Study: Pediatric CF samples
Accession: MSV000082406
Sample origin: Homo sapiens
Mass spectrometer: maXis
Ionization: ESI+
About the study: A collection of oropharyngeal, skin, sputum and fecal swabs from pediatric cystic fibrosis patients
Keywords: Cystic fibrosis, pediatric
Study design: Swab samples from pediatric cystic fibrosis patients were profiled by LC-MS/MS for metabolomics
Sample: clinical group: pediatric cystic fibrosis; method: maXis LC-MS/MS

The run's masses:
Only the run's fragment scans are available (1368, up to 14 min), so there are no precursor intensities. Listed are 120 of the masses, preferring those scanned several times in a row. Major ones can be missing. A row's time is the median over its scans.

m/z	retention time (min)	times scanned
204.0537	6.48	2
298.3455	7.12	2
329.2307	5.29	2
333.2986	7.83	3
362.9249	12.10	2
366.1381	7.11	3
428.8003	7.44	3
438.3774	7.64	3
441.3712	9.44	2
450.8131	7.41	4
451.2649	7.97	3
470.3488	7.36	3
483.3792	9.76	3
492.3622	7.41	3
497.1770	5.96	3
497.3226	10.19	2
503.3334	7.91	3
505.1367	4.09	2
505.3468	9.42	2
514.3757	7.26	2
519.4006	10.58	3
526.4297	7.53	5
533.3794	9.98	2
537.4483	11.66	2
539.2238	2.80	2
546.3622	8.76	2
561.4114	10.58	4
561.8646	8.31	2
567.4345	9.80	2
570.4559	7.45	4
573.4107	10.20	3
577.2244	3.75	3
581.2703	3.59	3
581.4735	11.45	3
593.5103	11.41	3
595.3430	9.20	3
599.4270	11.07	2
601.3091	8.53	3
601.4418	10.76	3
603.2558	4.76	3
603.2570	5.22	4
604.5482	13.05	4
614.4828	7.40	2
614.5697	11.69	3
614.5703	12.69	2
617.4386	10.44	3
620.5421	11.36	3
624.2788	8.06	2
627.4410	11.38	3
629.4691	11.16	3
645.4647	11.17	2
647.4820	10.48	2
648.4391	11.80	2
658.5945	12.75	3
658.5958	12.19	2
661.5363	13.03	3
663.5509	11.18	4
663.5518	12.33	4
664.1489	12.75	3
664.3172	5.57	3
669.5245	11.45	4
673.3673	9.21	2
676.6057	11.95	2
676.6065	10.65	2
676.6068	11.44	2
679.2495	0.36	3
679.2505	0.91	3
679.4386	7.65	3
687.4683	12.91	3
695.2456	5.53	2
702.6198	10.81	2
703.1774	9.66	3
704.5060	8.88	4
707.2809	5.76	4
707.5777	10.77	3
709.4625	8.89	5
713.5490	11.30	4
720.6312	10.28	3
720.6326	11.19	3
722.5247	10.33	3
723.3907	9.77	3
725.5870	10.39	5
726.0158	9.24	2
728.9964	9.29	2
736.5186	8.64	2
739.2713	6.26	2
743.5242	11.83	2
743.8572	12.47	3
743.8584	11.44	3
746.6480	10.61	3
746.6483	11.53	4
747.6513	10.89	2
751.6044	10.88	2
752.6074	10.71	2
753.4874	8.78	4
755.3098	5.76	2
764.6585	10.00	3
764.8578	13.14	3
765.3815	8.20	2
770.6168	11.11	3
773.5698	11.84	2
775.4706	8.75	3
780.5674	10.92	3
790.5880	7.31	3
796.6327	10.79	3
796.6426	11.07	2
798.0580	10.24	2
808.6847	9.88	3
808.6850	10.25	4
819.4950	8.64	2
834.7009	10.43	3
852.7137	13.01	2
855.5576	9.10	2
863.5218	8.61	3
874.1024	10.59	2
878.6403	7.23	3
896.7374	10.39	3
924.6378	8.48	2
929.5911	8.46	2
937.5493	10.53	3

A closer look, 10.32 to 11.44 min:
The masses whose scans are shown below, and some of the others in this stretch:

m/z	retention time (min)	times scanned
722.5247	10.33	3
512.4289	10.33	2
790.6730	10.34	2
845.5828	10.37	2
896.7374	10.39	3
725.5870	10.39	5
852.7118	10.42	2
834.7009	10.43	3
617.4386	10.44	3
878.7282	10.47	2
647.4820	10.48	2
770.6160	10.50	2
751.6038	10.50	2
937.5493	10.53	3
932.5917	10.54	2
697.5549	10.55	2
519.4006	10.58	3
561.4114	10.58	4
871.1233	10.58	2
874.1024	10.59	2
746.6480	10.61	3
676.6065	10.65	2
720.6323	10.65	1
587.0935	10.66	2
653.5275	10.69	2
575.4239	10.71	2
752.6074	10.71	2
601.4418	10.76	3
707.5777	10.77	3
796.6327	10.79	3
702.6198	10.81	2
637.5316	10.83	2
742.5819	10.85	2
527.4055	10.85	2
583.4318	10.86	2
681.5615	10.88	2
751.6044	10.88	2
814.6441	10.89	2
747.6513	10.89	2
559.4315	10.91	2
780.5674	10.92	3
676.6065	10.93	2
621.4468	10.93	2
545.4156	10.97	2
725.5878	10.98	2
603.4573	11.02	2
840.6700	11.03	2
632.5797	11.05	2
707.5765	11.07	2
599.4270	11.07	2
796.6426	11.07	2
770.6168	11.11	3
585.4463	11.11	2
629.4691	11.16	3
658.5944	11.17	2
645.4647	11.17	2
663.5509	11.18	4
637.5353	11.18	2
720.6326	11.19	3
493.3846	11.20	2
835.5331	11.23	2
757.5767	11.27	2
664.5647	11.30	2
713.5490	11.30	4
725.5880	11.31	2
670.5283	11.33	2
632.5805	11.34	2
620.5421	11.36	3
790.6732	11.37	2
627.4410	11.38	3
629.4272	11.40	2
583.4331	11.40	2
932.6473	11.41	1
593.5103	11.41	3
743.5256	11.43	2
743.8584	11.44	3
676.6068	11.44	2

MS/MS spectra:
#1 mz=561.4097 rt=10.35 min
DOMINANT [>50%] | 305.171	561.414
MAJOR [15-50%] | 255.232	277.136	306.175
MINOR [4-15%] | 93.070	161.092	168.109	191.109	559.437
Fragments with one fitting formula: 161.092 C6H13N2O3+, 93.070 C7H9+.

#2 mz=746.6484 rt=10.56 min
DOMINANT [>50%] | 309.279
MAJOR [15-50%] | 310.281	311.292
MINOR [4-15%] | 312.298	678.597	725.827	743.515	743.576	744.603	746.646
Best ion formula, uncertain: C43H88NO8+. Another ion of the same compound would help confirm this. (p = 0.69).
Fragment ions: 309.279 C20H37O2+ | 311.292 C20H39O2+ | 746.646 C43H88NO8+ (precursor)

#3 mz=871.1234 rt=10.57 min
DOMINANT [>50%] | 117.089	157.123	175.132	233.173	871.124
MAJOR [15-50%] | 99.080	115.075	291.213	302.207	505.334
Fragments with one fitting formula: 157.123 C9H17O2+, 115.075 C6H11O2+, 99.080 C6H11O+.

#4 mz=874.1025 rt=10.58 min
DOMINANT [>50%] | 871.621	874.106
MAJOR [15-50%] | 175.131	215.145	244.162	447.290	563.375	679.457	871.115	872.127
Unassigned.

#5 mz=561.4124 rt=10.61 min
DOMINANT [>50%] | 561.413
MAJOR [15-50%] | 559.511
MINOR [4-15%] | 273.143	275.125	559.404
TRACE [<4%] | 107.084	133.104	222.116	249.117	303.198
Unassigned.

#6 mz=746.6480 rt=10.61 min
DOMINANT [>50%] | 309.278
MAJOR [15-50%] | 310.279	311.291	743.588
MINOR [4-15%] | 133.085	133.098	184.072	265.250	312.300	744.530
Best ion formula, uncertain: C43H88NO8+. Another ion of the same compound would help confirm this. (p = 0.72).
Fragment ions: 309.278 C20H37O2+

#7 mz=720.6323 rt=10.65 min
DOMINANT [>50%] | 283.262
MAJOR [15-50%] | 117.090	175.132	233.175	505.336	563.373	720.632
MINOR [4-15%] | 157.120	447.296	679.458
Formula candidates: C41H86NO8+, score 0.58. If C41H86NO8+: fragments: 283.262 C18H35O2+, 233.175 C12H25O4+, 175.132 C9H19O3+, 117.090 C6H13O2+.

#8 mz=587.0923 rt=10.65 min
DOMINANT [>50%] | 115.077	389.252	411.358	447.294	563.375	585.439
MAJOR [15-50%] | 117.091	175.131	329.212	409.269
Fragments with one fitting formula: 117.091 C6H13O2+.

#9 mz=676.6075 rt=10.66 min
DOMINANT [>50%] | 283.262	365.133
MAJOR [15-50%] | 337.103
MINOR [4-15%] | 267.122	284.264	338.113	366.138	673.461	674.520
Best ion formula, uncertain: C39H82NO7+.

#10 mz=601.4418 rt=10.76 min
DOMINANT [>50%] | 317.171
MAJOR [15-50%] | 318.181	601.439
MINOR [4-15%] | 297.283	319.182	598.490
Best ion formula, uncertain: C37H61O6+. A better scan would help confirm this. Much of the strong signal is not assigned to this ion.

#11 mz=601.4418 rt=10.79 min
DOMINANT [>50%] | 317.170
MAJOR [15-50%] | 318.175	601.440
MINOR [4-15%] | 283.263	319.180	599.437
Best ion formula, uncertain: C37H61O6+. A better scan would help confirm this. Much of the strong signal is not assigned to this ion.

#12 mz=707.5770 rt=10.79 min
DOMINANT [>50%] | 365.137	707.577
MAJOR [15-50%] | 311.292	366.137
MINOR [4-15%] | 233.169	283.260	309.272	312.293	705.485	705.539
Unassigned.

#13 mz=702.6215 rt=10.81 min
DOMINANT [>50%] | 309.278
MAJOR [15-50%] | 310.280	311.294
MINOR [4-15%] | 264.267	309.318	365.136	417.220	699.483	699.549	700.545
Formula candidates: C41H84NO7+, score 0.24.

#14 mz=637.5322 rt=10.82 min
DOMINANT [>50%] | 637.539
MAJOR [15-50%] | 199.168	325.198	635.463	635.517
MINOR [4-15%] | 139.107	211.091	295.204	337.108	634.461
Best ion formula, uncertain: C37H74NaO6+. Another ion of the same compound would help confirm this.

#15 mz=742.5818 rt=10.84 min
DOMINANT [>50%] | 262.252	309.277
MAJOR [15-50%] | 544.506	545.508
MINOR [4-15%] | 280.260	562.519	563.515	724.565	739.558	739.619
Likely formula C42H79NO9 ([M+H]+, ion C42H80NO9+). (p = 0.94). Likely class: Sphingolipids.
Fragment ions: 262.252 C18H32N+ | 309.277 C20H37O2+ | 544.506 C36H66NO2+ (loss of C6H14O7) | 545.508 C40H65+ | 562.519 C36H68NO3+ (loss of C6H12O6) | 563.515 C40H67O+

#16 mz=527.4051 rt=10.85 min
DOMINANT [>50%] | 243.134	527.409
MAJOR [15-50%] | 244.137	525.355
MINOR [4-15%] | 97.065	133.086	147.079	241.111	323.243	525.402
Fragments with one fitting formula: 133.086 C6H13O3+, 97.065 C6H9O+.

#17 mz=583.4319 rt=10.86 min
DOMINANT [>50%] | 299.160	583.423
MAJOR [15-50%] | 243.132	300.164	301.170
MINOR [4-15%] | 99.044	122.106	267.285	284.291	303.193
Fragments with one fitting formula: 99.044 C5H7O2+.

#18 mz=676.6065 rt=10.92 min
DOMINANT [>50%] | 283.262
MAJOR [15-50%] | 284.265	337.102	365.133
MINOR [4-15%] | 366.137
Likely CCCCCCCCCCCCCCCC(=O)OCCOCCOCCOCCOCCOCCCCCCCCCCCCC or a close isomer (C39H78O7, [M+NH4]+). (p = 0.72).
Fragment ions: 283.262 C18H35O2+

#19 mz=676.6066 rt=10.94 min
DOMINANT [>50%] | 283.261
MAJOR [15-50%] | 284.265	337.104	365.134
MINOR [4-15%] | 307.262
Likely CCCCCCCCCCCCCCCC(=O)OCCOCCOCCOCCOCCOCCCCCCCCCCCCC or a close isomer (C39H78O7, [M+NH4]+). (p = 0.72).
Fragment ions: 283.261 C18H35O2+ | 307.262 C20H35O2+

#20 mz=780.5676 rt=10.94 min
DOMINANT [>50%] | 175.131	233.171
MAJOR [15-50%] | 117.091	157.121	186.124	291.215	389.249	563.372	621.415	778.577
Fragments with one fitting formula: 117.091 C6H13O2+.

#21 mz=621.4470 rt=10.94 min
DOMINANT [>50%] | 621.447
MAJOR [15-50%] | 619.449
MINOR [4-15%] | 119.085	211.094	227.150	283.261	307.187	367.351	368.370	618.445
Best ion formula, uncertain: C38H62NaO5+. Another ion of the same compound would help confirm this.

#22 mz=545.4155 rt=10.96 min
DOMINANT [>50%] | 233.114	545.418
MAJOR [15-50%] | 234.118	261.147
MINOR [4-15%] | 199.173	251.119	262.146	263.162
Likely formula C32H58O5 ([M+Na]+, ion C32H58NaO5+). A better scan would help confirm this. (p = 0.76).
Fragment ions: 233.114 C12H18NaO3+ | 261.147 C16H21O3+ | 263.162 C14H24NaO3+ | 545.418 C32H58NaO5+ (precursor)

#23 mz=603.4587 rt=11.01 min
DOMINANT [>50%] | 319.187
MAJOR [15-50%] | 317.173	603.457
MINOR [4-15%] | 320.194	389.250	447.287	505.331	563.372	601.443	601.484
Best ion formula, uncertain: C35H64NaO6+. (p = 0.60).
Fragment ions: 319.187 C17H28NaO4+ | 603.457 C35H64NaO6+ (precursor)
Possible structures for C35H64O6 [M+Na]+ (probability): Giganin, CCCCCCCCCCCCCCC(O)C(O)CCC=CCCC(O)CCCCCC(O)CC1=CC(C)OC1=O, p=0.10 | Murisolin, CCCCCCCCCCCCC(O)C1CCC(C(O)CCCCCCCCCCC(O)CC2=CC(C)OC2=O)O1, p=0.05 | CCCCCCCCCCCCCCC(O)C1CC(O)C(CCCCCCCCCC(O)CC2=CC(C)OC2=O)O1, p=0.04 | Corossoline, CCCCCCCCCCCCC(O)C1CCC(C(O)CCCCC(O)CCCCCCCC2=CC(C)OC2=O)O1, p=0.04 | Longifolicin, CCCCCCCCCCCCCCC(O)C1CCC(C(O)CCC(O)CCCCCCCC2=CC(C)OC2=O)O1, p=0.03 | not listed, p=0.74

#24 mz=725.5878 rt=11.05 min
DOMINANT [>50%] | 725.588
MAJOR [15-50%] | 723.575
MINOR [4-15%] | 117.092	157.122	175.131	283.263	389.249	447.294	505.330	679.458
Best ion formula, uncertain: C41H82NaO8+. Another ion of the same compound would help confirm this.

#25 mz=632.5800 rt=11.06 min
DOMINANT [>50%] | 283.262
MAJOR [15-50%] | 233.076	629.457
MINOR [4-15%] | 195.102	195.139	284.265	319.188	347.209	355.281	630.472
Likely formula C37H74O6 ([M+NH4]+, ion C37H78NO6+). (p = 0.91). Likely class: Fatty Acyls. A better scan would help confirm this.
Fragment ions: 283.262 C18H35O2+
Possible structures for C37H74O6 [M+NH4]+ (probability): CCCCCCCCCCCCCCCC(=O)OCCOCCOCCOCCOCCCCCCCCCCCCC, p=0.45 | not listed, p=0.55

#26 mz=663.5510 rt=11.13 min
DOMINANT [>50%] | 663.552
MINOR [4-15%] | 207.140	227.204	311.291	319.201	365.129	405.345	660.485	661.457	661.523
Best ion formula, uncertain: C41H75O6+. A better scan would help confirm this.

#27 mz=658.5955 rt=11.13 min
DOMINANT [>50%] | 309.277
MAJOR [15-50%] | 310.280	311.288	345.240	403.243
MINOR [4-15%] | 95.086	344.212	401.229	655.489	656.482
Formula candidates: C39H80NO6+, score 0.20.

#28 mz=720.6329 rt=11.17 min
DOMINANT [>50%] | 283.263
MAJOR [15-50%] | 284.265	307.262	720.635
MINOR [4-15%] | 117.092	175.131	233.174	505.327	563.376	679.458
[M+NH4]+ of C41H82O8; a weak lead is CCCCCCCCCCCCCCCC(=O)OCCOCCOCCOCCOCCOCCOCCCCCCCCCCCCC or something close to it. A better scan would help confirm this. (p = 0.59).
Fragment ions: 117.092 C6H13O2+ | 233.174 C12H25O4+ | 283.263 C18H35O2+ | 307.262 C20H35O2+ | 720.635 C41H86NO8+ (precursor)

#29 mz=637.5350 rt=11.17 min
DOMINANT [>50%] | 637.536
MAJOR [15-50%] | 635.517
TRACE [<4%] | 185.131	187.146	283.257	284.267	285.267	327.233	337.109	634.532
Best ion formula, uncertain: C39H73O6+. A better scan would help confirm this.

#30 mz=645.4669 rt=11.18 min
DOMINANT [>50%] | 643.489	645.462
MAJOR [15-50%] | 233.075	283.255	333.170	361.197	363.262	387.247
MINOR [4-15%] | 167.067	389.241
Not annotated.

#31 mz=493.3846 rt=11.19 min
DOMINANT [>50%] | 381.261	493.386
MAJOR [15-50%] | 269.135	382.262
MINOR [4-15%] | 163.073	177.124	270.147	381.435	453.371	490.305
Likely formula C28H54O5 ([M+Na]+, ion C28H54NaO5+). (p = 0.82).
Fragment ions: 163.073 C8H12NaO2+ | 177.124 C10H18NaO+ | 269.135 C12H22NaO5+ | 381.261 C20H38NaO5+ (loss of C8H16) | 493.386 C28H54NaO5+ (precursor)
Possible structures for C28H54O5 [M+Na]+ (probability): 2-ethylhexyl 6-[6-(2-ethylhexoxy)-6-oxohexoxy]hexanoate, CCCCC(CC)COC(=O)CCCCCOCCCCCC(=O)OCC(CC)CCCC, p=0.21 | CCCCC(CC)COC(=O)CC(OCC(CC)CCCC)C(=O)OCC(CC)CCCC (in silico), p=0.03 | not listed, p=0.76

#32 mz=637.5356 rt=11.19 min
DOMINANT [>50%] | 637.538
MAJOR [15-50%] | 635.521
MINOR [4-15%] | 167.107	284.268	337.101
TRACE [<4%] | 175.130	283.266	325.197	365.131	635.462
Best ion formula, uncertain: C39H73O6+. A better scan would help confirm this.

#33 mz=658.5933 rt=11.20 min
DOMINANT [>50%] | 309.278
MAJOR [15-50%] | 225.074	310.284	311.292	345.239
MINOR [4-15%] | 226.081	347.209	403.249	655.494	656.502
Formula candidates: C39H80NO6+, score 0.11.

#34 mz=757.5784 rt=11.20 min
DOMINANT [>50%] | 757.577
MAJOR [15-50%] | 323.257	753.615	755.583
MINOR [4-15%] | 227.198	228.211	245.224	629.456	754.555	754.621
No annotation.

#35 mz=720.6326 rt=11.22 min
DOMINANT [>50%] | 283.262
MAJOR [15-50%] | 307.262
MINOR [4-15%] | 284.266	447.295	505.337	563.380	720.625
[M+NH4]+ of C41H82O8; a weak lead is CCCCCCCCCCCCCCCC(=O)OCCOCCOCCOCCOCCOCCOCCCCCCCCCCCCC or something close to it. A better scan would help confirm this. (p = 0.59).
Fragment ions: 283.262 C18H35O2+ | 307.262 C20H35O2+ | 720.625 C41H86NO8+ (precursor)

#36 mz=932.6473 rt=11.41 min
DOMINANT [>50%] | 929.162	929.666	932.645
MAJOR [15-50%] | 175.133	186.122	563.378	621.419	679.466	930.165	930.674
No confident match or formula.

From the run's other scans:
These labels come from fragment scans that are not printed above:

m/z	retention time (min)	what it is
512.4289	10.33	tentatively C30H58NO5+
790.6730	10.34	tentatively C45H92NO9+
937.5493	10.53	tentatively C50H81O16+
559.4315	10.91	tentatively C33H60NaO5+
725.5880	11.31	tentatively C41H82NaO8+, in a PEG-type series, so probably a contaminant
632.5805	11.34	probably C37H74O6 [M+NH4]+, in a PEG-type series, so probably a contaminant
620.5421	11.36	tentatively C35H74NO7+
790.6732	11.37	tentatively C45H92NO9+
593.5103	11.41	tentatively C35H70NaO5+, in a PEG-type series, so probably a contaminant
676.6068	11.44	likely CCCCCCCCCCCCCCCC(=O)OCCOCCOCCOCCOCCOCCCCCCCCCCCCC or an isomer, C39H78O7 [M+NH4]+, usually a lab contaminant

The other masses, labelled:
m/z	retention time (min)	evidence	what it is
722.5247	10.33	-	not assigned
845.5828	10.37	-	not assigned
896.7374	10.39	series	likely an ethoxylated polymer, in a series 44.026 Da apart in neutral mass
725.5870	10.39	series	likely an ethoxylated polymer, in a series 44.026 Da apart in neutral mass
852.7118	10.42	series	likely an ethoxylated polymer, in a series 44.026 Da apart in neutral mass
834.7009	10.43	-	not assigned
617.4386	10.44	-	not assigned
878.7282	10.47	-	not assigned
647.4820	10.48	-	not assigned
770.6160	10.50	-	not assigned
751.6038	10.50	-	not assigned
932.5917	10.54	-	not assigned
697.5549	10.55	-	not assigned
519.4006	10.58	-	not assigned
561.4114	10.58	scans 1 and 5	not assigned
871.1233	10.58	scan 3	not assigned
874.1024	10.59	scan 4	not assigned
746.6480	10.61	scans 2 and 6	tentatively C43H88NO8+
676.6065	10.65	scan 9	tentatively C39H82NO7+, in a PEG-type series, so probably a contaminant
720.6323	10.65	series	likely an ethoxylated polymer, in a series 44.026 Da apart in neutral mass
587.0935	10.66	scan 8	not assigned
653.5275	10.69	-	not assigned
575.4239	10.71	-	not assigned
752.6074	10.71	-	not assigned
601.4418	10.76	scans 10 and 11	tentatively C37H61O6+ (the spectrum may be mixed)
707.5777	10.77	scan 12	not assigned
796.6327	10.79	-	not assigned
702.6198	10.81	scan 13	not assigned
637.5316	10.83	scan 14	tentatively C37H74NaO6+
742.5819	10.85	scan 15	probably C42H79NO9 [M+H]+
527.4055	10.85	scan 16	not assigned
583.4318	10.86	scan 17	not assigned
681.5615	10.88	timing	probably [M+Na]+ of the molecule that gives 676.6065 (C39H78O7), usually a lab contaminant
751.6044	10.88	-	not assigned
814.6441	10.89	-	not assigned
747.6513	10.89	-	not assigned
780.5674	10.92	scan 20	not assigned
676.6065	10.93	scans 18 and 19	likely CCCCCCCCCCCCCCCC(=O)OCCOCCOCCOCCOCCOCCCCCCCCCCCCC or an isomer, C39H78O7 [M+NH4]+, usually a lab contaminant
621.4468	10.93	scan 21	tentatively C38H62NaO5+
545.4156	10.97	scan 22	probably C32H58O5 [M+Na]+
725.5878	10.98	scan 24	tentatively C41H82NaO8+, in a PEG-type series, so probably a contaminant
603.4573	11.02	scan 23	tentatively C35H64NaO6+
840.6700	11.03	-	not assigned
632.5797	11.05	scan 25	probably C37H74O6 [M+NH4]+, in a PEG-type series, so probably a contaminant
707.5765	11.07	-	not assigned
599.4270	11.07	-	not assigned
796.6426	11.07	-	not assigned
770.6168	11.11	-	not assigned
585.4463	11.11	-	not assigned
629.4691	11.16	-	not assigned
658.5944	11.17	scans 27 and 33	not assigned
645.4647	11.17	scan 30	not assigned
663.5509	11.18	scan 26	tentatively C41H75O6+
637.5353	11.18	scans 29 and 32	tentatively C39H73O6+, in a PEG-type series, so probably a contaminant
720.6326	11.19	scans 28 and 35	tentatively CCCCCCCCCCCCCCCC(=O)OCCOCCOCCOCCOCCOCCOCCCCCCCCCCCCC or an isomer, C41H82O8 [M+NH4]+, usually a lab contaminant
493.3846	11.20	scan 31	probably C28H54O5 [M+Na]+
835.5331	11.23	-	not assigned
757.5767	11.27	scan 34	not assigned
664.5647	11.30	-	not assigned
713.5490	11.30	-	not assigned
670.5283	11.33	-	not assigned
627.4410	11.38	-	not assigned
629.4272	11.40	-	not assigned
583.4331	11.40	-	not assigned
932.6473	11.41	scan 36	not assigned
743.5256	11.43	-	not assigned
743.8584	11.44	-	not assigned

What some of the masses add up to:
- At 10.93 min, 2 masses probably come from one molecule, likely CCCCCCCCCCCCCCCC(=O)OCCOCCOCCOCCOCCOCCCCCCCCCCCCC or an isomer (C39H78O7), usually a lab contaminant: 676.6065 [M+NH4]+ and 681.5615 [M+Na]+.